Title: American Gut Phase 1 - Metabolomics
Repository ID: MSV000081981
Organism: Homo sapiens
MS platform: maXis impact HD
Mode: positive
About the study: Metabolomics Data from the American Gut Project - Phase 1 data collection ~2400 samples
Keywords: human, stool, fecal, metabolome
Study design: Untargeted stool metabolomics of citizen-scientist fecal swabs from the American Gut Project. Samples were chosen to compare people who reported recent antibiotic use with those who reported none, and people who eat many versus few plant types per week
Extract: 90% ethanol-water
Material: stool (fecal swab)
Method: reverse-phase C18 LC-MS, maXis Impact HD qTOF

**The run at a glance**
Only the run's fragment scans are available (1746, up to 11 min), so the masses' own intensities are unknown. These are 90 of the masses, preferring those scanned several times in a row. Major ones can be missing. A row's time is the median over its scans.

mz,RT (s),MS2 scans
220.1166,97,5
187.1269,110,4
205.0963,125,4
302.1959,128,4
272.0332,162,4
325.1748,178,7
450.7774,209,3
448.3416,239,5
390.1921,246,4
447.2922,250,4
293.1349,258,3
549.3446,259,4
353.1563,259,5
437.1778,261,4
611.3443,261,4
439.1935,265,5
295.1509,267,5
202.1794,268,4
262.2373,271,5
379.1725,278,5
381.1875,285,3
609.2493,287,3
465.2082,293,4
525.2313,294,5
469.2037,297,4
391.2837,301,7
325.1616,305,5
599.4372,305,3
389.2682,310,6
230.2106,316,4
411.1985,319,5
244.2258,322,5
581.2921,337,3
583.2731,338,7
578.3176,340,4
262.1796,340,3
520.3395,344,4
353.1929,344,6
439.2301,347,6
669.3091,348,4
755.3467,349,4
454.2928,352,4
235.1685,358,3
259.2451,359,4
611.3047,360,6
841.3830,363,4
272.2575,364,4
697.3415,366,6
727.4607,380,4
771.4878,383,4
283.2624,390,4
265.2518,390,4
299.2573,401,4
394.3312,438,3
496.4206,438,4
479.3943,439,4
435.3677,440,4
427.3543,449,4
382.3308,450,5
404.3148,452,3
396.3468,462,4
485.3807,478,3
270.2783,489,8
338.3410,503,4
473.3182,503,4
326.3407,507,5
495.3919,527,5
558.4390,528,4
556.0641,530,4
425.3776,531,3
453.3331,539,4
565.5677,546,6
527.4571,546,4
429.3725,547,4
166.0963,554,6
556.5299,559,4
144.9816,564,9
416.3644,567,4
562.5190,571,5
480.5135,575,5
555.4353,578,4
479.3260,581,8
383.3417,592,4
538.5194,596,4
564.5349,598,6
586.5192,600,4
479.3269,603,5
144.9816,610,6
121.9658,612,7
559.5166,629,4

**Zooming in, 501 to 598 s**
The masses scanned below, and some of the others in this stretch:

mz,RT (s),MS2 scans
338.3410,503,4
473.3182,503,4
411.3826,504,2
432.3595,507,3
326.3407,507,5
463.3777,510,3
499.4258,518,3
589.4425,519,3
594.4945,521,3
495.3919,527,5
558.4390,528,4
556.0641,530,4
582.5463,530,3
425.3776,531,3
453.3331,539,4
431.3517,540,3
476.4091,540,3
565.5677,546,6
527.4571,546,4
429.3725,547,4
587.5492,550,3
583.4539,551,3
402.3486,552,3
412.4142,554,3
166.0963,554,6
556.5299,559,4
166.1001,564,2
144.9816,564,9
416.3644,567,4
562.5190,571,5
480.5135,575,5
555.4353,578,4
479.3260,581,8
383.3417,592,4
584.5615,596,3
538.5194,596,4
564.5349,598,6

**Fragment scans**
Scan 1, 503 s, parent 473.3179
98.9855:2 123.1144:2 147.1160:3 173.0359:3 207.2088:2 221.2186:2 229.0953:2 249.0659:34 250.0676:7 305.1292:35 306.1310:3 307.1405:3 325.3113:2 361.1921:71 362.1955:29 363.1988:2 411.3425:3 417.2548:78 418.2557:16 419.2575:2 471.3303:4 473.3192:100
C29H46O3P+; most likely C29H45O3P as [M+H]+. No structure assigned. Confidence 0.92. Class: Benzene and substituted derivatives.
Structure candidates for C29H45O3P [M+H]+, most likely first: CC(C)(C)c1ccc(OP(C)(=O)Oc2ccc(C(C)(C)C)cc2C(C)(C)C)c(C(C)(C)C)c1, p=25%; bis(2,4-ditert-butylphenyl) methyl phosphite, COP(Oc1ccc(C(C)(C)C)cc1C(C)(C)C)Oc1ccc(C(C)(C)C)cc1C(C)(C)C, p=14%; Cc1cc(C(C)(C)C)c(OP(O)Oc2ccc(C(C)(C)C)cc2C(C)(C)C)c(C(C)(C)C)c1, p=11%; none of these, p=50%
Peaks: m/z 173.0359 C7H10O3P+; m/z 249.0659 C13H14O3P+; m/z 305.1292 C17H22O3P+; m/z 361.1921 C21H30O3P+; m/z 417.2548 C25H38O3P+ loss of C4H8; m/z 473.3192 precursor

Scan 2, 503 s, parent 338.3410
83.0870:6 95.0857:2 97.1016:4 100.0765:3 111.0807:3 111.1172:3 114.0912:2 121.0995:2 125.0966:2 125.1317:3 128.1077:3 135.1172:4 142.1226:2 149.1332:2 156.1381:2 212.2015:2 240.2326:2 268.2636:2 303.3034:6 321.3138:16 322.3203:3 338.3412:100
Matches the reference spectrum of FA 22:1 amide: C22H43NO, ion [M+H]+.
Peaks: m/z 95.0857 C7H11+; m/z 97.1016 C7H13+; m/z 100.0765 C5H10NO+; m/z 111.0807 C7H11O+; m/z 111.1172 C8H15+; m/z 114.0912 C6H12NO+; m/z 125.0966 C8H13O+; m/z 125.1317 C9H17+; m/z 135.1172 C10H15+; m/z 142.1226 C8H16NO+; m/z 156.1381 C9H18NO+; m/z 212.2015 C13H26NO+; m/z 240.2326 C15H30NO+ loss of C7H14; m/z 268.2636 C17H34NO+ loss of C5H10; m/z 303.3034 C22H39+ loss of H2O + NH3; m/z 321.3138 C22H41O+ loss of NH3; m/z 338.3412 precursor

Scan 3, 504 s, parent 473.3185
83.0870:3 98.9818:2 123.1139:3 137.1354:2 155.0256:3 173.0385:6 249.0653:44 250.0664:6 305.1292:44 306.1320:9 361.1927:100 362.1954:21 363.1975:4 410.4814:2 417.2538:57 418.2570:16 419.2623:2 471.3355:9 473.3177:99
C29H46O3P+; most likely C29H45O3P as [M+H]+. No structure assigned. Confidence 0.93.
Structure candidates for C29H45O3P [M+H]+, most likely first: CC(C)(C)c1ccc(OP(C)(=O)Oc2ccc(C(C)(C)C)cc2C(C)(C)C)c(C(C)(C)C)c1, p=25%; bis(2,4-ditert-butylphenyl) methyl phosphite, COP(Oc1ccc(C(C)(C)C)cc1C(C)(C)C)Oc1ccc(C(C)(C)C)cc1C(C)(C)C, p=14%; Cc1cc(C(C)(C)C)c(OP(O)Oc2ccc(C(C)(C)C)cc2C(C)(C)C)c(C(C)(C)C)c1, p=11%; none of these, p=50%
Peaks: m/z 249.0653 C13H14O3P+; m/z 305.1292 C17H22O3P+; m/z 361.1927 C21H30O3P+; m/z 417.2538 C25H38O3P+ loss of C4H8; m/z 473.3177 precursor

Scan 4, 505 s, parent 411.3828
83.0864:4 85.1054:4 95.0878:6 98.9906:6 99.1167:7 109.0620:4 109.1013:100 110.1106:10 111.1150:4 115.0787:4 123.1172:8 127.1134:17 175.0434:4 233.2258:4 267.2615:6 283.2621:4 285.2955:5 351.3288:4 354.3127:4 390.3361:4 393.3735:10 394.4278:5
The ion is C26H51O3+. Confidence 0.95. Class: Fatty Acyls.
Structure candidates for C26H50O3 [M+H]+, most likely first: 4-(oxolan-2-yl)butan-2-yl octadecanoate, CCCCCCCCCCCCCCCCCC(=O)OC(C)CCC1CCCO1, p=15%; 6-(oxiran-2-yl)hexyl octadecanoate, CCCCCCCCCCCCCCCCCC(=O)OCCCCCCC1CO1, p=4%; none of these, p=81%
Peaks: m/z 99.1167 C7H15+; m/z 109.1013 C8H13+; m/z 123.1172 C9H15+; m/z 393.3735 C26H49O2+ loss of H2O

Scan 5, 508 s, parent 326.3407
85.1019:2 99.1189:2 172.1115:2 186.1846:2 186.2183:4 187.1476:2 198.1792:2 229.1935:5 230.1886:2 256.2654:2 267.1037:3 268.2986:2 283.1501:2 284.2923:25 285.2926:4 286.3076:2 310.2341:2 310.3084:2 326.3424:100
The ion is C21H44NO+. Confidence 0.93.
Structure candidates for C21H43NO [M+H]+, most likely first: N-propyloctadecanamide, CCCCCCCCCCCCCCCCCC(=O)NCCC, p=13%; none of these, p=87%
Peaks: m/z 85.1019 C6H13+; m/z 186.1846 C11H24NO+; m/z 268.2986 C18H38N+ loss of C3H6O; m/z 284.2923 C18H38NO+ loss of C3H6; m/z 286.3076 C18H40NO+ loss of C3H4; m/z 310.3084 C20H40NO+ loss of CH4; m/z 326.3424 precursor

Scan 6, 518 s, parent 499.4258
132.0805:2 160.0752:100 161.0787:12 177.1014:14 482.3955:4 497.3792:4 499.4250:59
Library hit: N-behenoyl-5-hydroxytryptamide; C32H54N2O2; [M+H]+; CCCCCCCCCCCCCCCCCCCCCC(=O)NCCc1c[nH]c2ccc(O)cc12. Chain, branch and double-bond positions are not determined. Compound class: Organoheterocyclic compounds > Indoles and derivatives.
Peaks: m/z 132.0805 C9H10N+; m/z 160.0752 C10H10NO+; m/z 177.1014 C10H13N2O+; m/z 482.3955 C32H52NO2+ loss of NH3; m/z 499.4250 precursor

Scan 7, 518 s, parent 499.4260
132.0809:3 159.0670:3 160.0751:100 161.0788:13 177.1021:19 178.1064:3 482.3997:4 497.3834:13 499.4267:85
[M+H]+ of N-behenoyl-5-hydroxytryptamide (C32H54N2O2); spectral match. Oc1ccc2[nH]cc(CCNC(=O)CCCCCCCCCCCCCCCCCCCCC)c2c1 Chain, branch and double-bond positions are not determined. (Indoles and derivatives).
Peaks: m/z 132.0809 C9H10N+; m/z 160.0751 C10H10NO+; m/z 177.1021 C10H13N2O+; m/z 482.3997 C32H52NO2+ loss of NH3; m/z 499.4267 precursor

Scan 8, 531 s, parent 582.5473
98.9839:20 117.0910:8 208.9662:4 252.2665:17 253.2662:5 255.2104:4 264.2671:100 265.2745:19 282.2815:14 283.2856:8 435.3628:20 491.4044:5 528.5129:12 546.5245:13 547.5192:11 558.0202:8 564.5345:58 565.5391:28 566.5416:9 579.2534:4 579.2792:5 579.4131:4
C36H72NO4+; most likely C36H71NO4 as [M+H]+. No structure assigned. Confidence 0.95. Class: Sphingolipids.
Peaks: m/z 117.0910 C6H13O2+; m/z 252.2665 C17H34N+; m/z 255.2104 C19H27+; m/z 264.2671 C18H34N+; m/z 528.5129 C36H66NO+ loss of 3 H2O; m/z 546.5245 C36H68NO2+ loss of 2 H2O; m/z 564.5345 C36H70NO3+ loss of H2O

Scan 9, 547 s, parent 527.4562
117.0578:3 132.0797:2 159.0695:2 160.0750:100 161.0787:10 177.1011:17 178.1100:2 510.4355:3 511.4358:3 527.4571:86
Level 2: N-lignoceroyl-5-hydroxytryptamide | C34H58N2O2 | [M+H]+ | CCCCCCCCCCCCCCCCCCCCCCCC(=O)NCCc1c[nH]c2ccc(O)cc12 Chain, branch and double-bond positions are not determined.
Peaks: m/z 132.0797 C9H10N+; m/z 160.0750 C10H10NO+; m/z 177.1011 C10H13N2O+; m/z 527.4571 precursor

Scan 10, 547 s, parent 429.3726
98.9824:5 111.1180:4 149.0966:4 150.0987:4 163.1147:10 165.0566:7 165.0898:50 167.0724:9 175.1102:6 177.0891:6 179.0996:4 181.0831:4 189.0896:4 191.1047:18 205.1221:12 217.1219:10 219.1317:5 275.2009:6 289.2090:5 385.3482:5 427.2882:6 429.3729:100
The ion is C29H49O2+. Confidence 0.96.
Peaks: m/z 149.0966 C10H13O+; m/z 165.0898 C10H13O2+; m/z 175.1102 C12H15O+; m/z 189.0896 C12H13O2+; m/z 205.1221 C13H17O2+; m/z 217.1219 C14H17O2+; m/z 275.2009 C18H27O2+; m/z 429.3729 precursor

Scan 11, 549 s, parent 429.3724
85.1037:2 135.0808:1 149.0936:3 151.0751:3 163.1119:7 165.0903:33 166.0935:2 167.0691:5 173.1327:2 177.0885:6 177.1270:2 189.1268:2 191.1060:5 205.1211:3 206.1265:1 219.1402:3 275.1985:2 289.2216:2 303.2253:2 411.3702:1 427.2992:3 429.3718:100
The ion is C29H49O2+. Confidence 0.99. Class: Prenol lipids.
Structure candidates, most likely first: Cc1c(C)c2c(c(C)c1O)C=CC(C)(CCCC(C)CCCC(C)CCCC(C)C)O2 as [M+H]+, p=12%; Tocopherylquinone, CC1=C(C)C(=O)C(CCC(C)(O)CCCC(C)CCCC(C)CCCC(C)C)=C(C)C1=O as [M+H-H2O]+, p=9%; Cc1c(C)c2c(c(C)c1O)CCC(C)(CCCC(C)CCCC(C)CCCC(C)(C)O)O2 as [M+H-H2O]+, p=4%; 13-hydroxy-alpha-tocopherol, Cc1c(C)c2c(c(C)c1O)CCC(C)(CCCC(C)CCCC(C)CCCC(C)CO)O2 as [M+H-H2O]+, p=3%; none of these, p=72%
Peaks: m/z 135.0808 C9H11O+; m/z 151.0751 C9H11O2+; m/z 163.1119 C11H15O+; m/z 165.0903 C10H13O2+; m/z 173.1327 C13H17+; m/z 177.1270 C12H17O+; m/z 189.1268 C13H17O+; m/z 191.1060 C12H15O2+; m/z 205.1211 C13H17O2+; m/z 275.1985 C18H27O2+; m/z 429.3718 precursor

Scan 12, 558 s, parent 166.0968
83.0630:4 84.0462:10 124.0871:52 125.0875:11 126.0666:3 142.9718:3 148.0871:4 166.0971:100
C8H12N3O+; most likely C8H11N3O as [M+H]+. No structure assigned. Confidence 0.97.
Peaks: m/z 124.0871 C6H10N3+ loss of C2H2O; m/z 126.0666 C5H8N3O+ loss of C3H4; m/z 148.0871 C8H10N3+ loss of H2O; m/z 166.0971 precursor

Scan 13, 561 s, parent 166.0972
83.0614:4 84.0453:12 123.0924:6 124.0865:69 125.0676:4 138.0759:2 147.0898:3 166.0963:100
C8H12N3O+; most likely C8H11N3O as [M+H]+. No structure assigned. Confidence 0.96.
Structure candidates for C8H11N3O [M+H]+, most likely first: N-(4,6-dimethylpyrimidin-2-yl)acetamide, CC(=O)Nc1nc(C)cc(C)n1, p=5%; N-(2,5-dimethylpyrimidin-4-yl)acetamide, CC(=O)Nc1nc(C)ncc1C (in silico), p=5%; none of these, p=90%
Peaks: m/z 123.0924 C7H11N2+ loss of HNCO; m/z 124.0865 C6H10N3+ loss of C2H2O; m/z 166.0963 precursor

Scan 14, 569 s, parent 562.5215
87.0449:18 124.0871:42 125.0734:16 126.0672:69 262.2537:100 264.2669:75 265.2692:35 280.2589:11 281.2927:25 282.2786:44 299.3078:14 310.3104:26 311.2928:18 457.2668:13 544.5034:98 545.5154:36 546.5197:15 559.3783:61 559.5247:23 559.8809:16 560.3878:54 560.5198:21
ceramide; Cer 36:3;O2; C36H67NO3; [M+H]+.
Peaks: m/z 87.0449 C4H7O2+; m/z 262.2537 C18H32N+; m/z 264.2669 C18H34N+; m/z 282.2786 C18H36NO+; m/z 310.3104 C20H40NO+; m/z 311.2928 C20H39O2+; m/z 544.5034 C36H66NO2+ loss of H2O; m/z 545.5154 C36H67NO2+•

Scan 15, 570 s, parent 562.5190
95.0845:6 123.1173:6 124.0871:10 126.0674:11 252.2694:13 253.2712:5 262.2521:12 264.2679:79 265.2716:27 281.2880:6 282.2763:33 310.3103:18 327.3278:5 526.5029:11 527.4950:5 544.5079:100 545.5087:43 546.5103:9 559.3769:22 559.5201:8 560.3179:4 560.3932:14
ceramide; Cer 18:1;O2/18:2; C36H67NO3; [M+H]+. Double-bond positions are not determined.
Peaks: m/z 95.0845 C7H11+; m/z 123.1173 C9H15+; m/z 252.2694 C17H34N+; m/z 262.2521 C18H32N+; m/z 264.2679 C18H34N+; m/z 310.3103 C20H40NO+; m/z 544.5079 C36H66NO2+ loss of H2O

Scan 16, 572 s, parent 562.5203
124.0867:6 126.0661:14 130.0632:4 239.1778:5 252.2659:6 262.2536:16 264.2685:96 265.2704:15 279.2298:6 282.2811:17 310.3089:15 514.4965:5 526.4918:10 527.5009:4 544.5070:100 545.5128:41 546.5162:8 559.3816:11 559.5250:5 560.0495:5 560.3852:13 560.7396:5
ceramide; Cer 18:1;O2/18:2; C36H67NO3; [M+H]+.
Peaks: m/z 239.1778 C18H23+; m/z 262.2536 C18H32N+; m/z 264.2685 C18H34N+; m/z 279.2298 C18H31O2+; m/z 310.3089 C20H40NO+; m/z 514.4965 C35H64NO+ loss of CH4O2; m/z 544.5070 C36H66NO2+ loss of H2O

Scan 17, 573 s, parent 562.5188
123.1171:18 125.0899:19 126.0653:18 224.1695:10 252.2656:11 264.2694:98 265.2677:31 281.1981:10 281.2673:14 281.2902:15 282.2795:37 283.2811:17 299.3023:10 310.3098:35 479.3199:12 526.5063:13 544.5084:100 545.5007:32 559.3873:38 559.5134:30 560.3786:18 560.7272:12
Fragments are those of a ceramide. Mass fits Cer 18:1;O2/18:2, C36H67NO3, as [M+H]+.
Peaks: m/z 123.1171 C9H15+; m/z 264.2694 C18H34N+; m/z 282.2795 C18H36NO+; m/z 310.3098 C20H40NO+; m/z 544.5084 C36H66NO2+ loss of H2O

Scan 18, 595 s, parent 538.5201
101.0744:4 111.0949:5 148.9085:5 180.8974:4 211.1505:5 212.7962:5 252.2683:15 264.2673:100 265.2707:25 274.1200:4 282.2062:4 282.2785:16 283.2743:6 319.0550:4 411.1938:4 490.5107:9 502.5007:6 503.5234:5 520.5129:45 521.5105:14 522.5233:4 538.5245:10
[M+H]+ of Cer 18:1;O2/16:0, C34H67NO3 (rule-based lipid annotation).
Peaks: m/z 252.2683 C17H34N+; m/z 264.2673 C18H34N+; m/z 282.2785 C18H36NO+

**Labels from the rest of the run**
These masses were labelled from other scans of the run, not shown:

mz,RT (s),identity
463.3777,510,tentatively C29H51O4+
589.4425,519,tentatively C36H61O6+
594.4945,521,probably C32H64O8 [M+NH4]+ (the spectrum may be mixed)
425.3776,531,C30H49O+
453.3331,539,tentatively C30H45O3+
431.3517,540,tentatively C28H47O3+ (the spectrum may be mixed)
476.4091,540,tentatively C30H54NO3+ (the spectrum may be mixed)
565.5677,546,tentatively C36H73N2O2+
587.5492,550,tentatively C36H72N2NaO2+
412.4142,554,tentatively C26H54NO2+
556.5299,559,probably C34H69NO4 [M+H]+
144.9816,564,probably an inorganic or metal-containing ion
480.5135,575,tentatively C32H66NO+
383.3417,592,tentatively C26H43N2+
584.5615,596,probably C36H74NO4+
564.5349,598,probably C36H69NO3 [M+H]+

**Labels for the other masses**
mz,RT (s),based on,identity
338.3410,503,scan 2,"putatively FA 22:1 amide, C22H43NO [M+H]+, usually a lab contaminant"
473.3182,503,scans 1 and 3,probably C29H45O3P [M+H]+
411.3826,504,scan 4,C26H51O3+
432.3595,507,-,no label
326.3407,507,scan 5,C21H44NO+
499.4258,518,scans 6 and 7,"putatively N-behenoyl-5-hydroxytryptamide or an isomer, C32H54N2O2 [M+H]+"
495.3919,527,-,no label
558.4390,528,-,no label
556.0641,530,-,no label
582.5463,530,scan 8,probably C36H71NO4 [M+H]+
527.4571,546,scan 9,"putatively N-lignoceroyl-5-hydroxytryptamide or an isomer, C34H58N2O2 [M+H]+"
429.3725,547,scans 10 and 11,C29H49O2+
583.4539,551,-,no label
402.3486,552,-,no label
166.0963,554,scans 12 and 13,probably C8H11N3O [M+H]+
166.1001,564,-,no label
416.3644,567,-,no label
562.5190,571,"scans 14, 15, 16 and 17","Cer 36:3;O2, C36H67NO3 [M+H]+"
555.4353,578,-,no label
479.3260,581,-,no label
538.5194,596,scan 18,"Cer 18:1;O2/16:0, C34H67NO3 [M+H]+"